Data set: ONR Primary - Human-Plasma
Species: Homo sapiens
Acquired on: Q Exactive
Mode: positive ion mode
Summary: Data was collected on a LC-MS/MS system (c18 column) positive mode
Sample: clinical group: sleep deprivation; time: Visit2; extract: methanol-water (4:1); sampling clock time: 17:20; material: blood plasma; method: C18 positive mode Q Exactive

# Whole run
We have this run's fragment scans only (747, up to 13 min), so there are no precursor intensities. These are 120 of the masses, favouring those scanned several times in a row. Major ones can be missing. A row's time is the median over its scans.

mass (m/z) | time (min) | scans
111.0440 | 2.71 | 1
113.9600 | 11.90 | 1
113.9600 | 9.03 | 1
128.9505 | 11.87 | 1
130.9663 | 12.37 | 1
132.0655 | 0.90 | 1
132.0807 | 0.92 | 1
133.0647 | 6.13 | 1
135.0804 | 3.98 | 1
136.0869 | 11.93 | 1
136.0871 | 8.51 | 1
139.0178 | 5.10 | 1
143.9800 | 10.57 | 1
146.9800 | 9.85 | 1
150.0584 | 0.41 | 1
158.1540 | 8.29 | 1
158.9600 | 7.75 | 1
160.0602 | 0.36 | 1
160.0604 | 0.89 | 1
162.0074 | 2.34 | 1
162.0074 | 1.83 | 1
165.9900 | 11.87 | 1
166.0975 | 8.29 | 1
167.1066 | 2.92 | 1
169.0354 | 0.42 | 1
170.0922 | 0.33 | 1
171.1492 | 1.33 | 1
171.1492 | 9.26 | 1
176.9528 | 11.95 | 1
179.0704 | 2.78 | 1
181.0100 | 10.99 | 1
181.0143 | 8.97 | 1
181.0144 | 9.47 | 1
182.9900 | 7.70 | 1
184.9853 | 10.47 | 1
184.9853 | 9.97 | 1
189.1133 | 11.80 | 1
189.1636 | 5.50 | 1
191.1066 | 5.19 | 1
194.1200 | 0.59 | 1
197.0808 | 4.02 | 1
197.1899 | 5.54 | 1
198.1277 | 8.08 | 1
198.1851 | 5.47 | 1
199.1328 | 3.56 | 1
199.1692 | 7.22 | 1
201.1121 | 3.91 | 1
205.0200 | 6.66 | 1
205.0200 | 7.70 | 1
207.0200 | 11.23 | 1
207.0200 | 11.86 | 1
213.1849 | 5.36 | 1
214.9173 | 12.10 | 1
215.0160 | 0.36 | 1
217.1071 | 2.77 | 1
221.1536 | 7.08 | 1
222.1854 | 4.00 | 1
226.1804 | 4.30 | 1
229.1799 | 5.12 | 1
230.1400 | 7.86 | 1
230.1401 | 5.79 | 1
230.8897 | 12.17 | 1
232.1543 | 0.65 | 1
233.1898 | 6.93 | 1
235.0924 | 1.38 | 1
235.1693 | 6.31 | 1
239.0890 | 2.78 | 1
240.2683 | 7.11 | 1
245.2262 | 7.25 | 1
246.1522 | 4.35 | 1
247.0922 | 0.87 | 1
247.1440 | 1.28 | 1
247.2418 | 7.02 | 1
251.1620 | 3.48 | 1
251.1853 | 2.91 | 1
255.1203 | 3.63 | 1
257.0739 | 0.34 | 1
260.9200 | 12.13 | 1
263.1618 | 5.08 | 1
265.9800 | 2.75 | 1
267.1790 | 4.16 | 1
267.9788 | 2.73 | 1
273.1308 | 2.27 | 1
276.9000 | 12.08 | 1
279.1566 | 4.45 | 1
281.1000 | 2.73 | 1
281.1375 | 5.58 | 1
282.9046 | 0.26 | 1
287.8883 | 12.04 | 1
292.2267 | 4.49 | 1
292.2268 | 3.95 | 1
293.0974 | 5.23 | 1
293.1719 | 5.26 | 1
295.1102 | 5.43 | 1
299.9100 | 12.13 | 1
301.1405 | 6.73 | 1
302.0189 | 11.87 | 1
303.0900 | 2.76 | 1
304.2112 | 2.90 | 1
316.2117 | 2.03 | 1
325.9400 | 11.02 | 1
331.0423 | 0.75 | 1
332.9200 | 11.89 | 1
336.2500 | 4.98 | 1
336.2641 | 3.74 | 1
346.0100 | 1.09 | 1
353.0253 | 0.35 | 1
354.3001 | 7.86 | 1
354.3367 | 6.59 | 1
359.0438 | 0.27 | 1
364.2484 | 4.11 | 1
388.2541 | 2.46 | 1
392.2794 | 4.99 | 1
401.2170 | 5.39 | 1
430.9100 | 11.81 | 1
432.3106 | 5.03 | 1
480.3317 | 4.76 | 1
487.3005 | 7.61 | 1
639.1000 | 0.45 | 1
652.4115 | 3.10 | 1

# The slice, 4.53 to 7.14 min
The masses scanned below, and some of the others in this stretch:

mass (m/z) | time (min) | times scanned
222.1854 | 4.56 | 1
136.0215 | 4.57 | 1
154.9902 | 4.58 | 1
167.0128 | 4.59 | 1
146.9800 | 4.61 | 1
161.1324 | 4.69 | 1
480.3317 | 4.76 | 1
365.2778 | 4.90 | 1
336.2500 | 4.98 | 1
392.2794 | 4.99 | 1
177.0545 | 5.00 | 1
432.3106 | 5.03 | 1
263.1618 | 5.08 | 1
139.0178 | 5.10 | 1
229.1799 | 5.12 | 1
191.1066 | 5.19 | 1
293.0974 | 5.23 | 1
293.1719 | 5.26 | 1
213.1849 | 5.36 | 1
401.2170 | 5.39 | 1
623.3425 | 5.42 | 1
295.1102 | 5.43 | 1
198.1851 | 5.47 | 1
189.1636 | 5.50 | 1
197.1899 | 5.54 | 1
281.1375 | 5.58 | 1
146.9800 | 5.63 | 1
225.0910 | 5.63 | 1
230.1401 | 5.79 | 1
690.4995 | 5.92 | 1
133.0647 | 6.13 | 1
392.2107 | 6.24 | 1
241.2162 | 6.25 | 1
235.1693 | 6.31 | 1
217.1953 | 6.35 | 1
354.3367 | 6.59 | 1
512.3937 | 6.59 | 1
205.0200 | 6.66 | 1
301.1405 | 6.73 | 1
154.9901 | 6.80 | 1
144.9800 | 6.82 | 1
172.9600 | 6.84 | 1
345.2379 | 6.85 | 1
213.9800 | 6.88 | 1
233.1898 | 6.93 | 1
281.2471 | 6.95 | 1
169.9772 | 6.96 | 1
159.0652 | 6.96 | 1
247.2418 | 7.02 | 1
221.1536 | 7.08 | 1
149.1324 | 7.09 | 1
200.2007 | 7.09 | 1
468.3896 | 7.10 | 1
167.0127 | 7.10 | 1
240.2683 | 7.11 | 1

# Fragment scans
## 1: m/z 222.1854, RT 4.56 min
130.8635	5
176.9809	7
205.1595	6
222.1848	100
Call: Ion formula probably C14H24NO+.

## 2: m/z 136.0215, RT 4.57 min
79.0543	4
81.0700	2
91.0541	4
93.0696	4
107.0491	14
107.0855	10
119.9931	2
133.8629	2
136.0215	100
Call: Unassigned.

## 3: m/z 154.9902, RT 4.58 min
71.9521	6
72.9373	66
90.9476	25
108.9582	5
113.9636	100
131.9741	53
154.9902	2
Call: Reads as inorganic or metal-containing ion.

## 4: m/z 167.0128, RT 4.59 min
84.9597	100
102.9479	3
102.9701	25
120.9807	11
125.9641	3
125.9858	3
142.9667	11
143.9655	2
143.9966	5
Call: Reads as inorganic or metal-containing ion.

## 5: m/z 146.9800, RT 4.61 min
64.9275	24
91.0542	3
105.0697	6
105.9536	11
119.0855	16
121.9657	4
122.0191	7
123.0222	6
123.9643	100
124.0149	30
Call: Reads as inorganic or metal-containing ion. This scan alone may not settle the call.

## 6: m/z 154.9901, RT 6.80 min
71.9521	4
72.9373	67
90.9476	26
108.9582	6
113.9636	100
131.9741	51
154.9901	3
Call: Reads as inorganic or metal-containing ion.

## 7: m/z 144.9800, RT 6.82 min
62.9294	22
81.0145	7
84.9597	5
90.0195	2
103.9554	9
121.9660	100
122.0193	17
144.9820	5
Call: Reads as inorganic or metal-containing ion.

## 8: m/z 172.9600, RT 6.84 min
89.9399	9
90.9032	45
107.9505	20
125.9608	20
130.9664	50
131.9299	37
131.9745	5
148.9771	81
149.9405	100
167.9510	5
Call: Reads as inorganic or metal-containing ion.

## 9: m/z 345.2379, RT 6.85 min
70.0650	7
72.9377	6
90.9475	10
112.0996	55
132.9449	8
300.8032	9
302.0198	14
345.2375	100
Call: Low-mass fragments fit 70.0650 C4H8N+. Formula candidates: C17H33N2O5+ 0.10.

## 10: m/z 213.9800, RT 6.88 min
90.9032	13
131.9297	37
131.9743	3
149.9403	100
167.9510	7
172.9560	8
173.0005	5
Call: Reads as inorganic or metal-containing ion.

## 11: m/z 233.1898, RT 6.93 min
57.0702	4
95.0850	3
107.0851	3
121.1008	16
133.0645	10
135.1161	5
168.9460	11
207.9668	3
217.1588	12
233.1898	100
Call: C16H25O+; most likely C16H24O as [M+H]+. No structure assigned.
Peak assignments: m/z 233.1898 C16H25O+ (precursor); m/z 217.1588 C15H21O+ (loss of CH4); m/z 135.1161 C10H15+ (loss of C6H10O); m/z 133.0645 C9H9O+; m/z 121.1008 C9H13+; m/z 107.0851 C8H11+; m/z 95.0850 C7H11+; m/z 57.0702 C4H9+
Ranked candidates for C16H24O [M+H]+: p-Octylacetophenone, CCCCCCCCc1ccc(C(C)=O)cc1 16%; not listed 84%

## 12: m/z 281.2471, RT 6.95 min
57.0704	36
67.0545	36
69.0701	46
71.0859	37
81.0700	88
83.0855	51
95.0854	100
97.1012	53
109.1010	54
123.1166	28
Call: Tentatively the lipid FA 18:1;O (C18H34O3, [M+H-H2O]+).
Peak assignments: m/z 123.1166 C9H15+; m/z 109.1010 C8H13+; m/z 97.1012 C7H13+; m/z 95.0854 C7H11+; m/z 83.0855 C6H11+; m/z 81.0700 C6H9+; m/z 71.0859 C5H11+; m/z 69.0701 C5H9+; m/z 67.0545 C5H7+; m/z 57.0704 C4H9+

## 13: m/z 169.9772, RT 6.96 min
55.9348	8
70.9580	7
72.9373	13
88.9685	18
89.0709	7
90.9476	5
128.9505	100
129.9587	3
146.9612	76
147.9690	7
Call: Reads as inorganic or metal-containing ion.

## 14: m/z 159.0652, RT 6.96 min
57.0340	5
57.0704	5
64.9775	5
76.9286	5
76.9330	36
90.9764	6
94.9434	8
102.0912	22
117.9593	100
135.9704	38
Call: Reads as inorganic or metal-containing ion.

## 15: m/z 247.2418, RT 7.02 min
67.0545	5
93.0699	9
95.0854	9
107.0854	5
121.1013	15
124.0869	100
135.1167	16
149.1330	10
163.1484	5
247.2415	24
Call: Ion formula C18H31+; adduct and structure open. Some main peaks are unassigned, so the spectrum may be mixed.

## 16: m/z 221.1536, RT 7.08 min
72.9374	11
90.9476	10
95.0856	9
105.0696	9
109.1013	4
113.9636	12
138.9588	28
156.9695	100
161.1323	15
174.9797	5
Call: Ion formula C14H21O2+; adduct and structure open. This scan alone may not settle the call. Some main peaks are unassigned, so the spectrum may be mixed.

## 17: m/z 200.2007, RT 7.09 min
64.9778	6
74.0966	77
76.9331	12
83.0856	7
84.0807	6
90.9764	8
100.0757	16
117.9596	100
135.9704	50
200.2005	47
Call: C12H26NO+; most likely C12H25NO as [M+H]+. No structure assigned. Some main peaks are unassigned, so the spectrum may be mixed.

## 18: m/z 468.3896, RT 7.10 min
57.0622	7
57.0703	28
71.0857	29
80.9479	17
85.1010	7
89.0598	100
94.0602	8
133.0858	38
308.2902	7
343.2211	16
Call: Tentatively Hexaethylene glycol monododecyl ether, CCCCCCCCCCCCOCCOCCOCCOCCOCCOCCO or a related isomer (C24H50O7, [M+NH4]+). Likely class: Organooxygen compounds.
Peak assignments: m/z 85.1010 C6H13+; m/z 71.0857 C5H11+; m/z 57.0703 C4H9+

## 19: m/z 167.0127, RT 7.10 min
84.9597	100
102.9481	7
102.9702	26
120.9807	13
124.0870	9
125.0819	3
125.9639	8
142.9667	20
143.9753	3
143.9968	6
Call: Reads as inorganic or metal-containing ion.

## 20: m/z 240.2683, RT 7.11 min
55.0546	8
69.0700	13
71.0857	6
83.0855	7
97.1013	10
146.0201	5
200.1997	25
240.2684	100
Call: Ion formula C16H34N+; adduct and structure open.
Peak assignments: m/z 240.2684 C16H34N+ (precursor); m/z 97.1013 C7H13+; m/z 83.0855 C6H11+; m/z 71.0857 C5H11+; m/z 69.0700 C5H9+; m/z 55.0546 C4H7+

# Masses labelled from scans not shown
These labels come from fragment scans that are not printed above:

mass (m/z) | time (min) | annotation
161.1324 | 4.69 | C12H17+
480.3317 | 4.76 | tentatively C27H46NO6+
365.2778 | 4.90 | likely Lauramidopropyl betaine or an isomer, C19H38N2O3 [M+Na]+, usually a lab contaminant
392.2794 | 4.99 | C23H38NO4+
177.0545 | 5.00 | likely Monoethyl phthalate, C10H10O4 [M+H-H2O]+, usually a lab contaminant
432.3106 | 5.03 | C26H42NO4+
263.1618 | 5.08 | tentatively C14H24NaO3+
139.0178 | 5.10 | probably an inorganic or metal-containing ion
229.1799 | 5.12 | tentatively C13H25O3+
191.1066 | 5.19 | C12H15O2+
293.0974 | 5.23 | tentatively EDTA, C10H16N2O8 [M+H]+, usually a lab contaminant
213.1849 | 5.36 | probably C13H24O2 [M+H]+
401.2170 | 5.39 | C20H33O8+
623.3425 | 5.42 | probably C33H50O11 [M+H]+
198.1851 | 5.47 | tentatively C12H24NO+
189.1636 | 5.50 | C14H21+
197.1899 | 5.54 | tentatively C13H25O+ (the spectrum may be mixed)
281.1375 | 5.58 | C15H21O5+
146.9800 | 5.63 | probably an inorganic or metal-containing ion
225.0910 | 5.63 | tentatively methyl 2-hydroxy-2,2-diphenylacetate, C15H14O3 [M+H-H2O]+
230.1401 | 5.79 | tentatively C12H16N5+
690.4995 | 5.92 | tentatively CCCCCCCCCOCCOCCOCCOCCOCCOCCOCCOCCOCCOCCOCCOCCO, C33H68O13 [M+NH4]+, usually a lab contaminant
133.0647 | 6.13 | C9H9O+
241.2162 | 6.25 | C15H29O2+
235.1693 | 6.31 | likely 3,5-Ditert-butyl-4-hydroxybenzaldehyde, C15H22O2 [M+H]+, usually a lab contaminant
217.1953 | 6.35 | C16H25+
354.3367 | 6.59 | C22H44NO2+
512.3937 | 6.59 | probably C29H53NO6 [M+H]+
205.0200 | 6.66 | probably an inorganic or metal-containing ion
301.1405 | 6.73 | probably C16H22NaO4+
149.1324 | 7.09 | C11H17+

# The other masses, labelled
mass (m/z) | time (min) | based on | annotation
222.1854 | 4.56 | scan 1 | tentatively C14H24NO+
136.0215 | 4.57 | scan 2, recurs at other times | not assigned (perhaps background, or a peak's tail)
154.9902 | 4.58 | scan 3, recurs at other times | probably an inorganic or metal-containing ion (perhaps background, or a peak's tail)
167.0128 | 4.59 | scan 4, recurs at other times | probably an inorganic or metal-containing ion (perhaps background, or a peak's tail)
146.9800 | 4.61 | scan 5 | probably an inorganic or metal-containing ion
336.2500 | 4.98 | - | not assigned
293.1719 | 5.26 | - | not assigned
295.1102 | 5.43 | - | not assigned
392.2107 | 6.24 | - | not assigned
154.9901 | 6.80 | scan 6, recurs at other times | probably an inorganic or metal-containing ion (perhaps background, or a peak's tail)
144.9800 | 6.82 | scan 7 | probably an inorganic or metal-containing ion
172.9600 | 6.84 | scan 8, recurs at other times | probably an inorganic or metal-containing ion (perhaps background, or a peak's tail)
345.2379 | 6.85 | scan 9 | not assigned
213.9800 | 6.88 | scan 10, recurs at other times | probably an inorganic or metal-containing ion (perhaps background, or a peak's tail)
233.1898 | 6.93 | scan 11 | probably C16H24O [M+H]+
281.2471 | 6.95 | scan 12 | tentatively FA 18:1;O, C18H34O3 [M+H-H2O]+
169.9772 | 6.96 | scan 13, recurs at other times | probably an inorganic or metal-containing ion (perhaps background, or a peak's tail)
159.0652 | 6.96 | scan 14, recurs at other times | probably an inorganic or metal-containing ion (perhaps background, or a peak's tail)
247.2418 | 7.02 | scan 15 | probably C18H31+ (the spectrum may be mixed)
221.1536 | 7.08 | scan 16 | probably C14H21O2+ (the spectrum may be mixed)
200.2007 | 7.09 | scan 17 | probably C12H25NO [M+H]+ (the spectrum may be mixed)
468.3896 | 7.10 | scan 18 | tentatively Hexaethylene glycol monododecyl ether or an isomer, C24H50O7 [M+NH4]+, usually a lab contaminant
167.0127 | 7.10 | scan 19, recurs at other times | probably an inorganic or metal-containing ion (perhaps background, or a peak's tail)
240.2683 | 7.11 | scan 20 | C16H34N+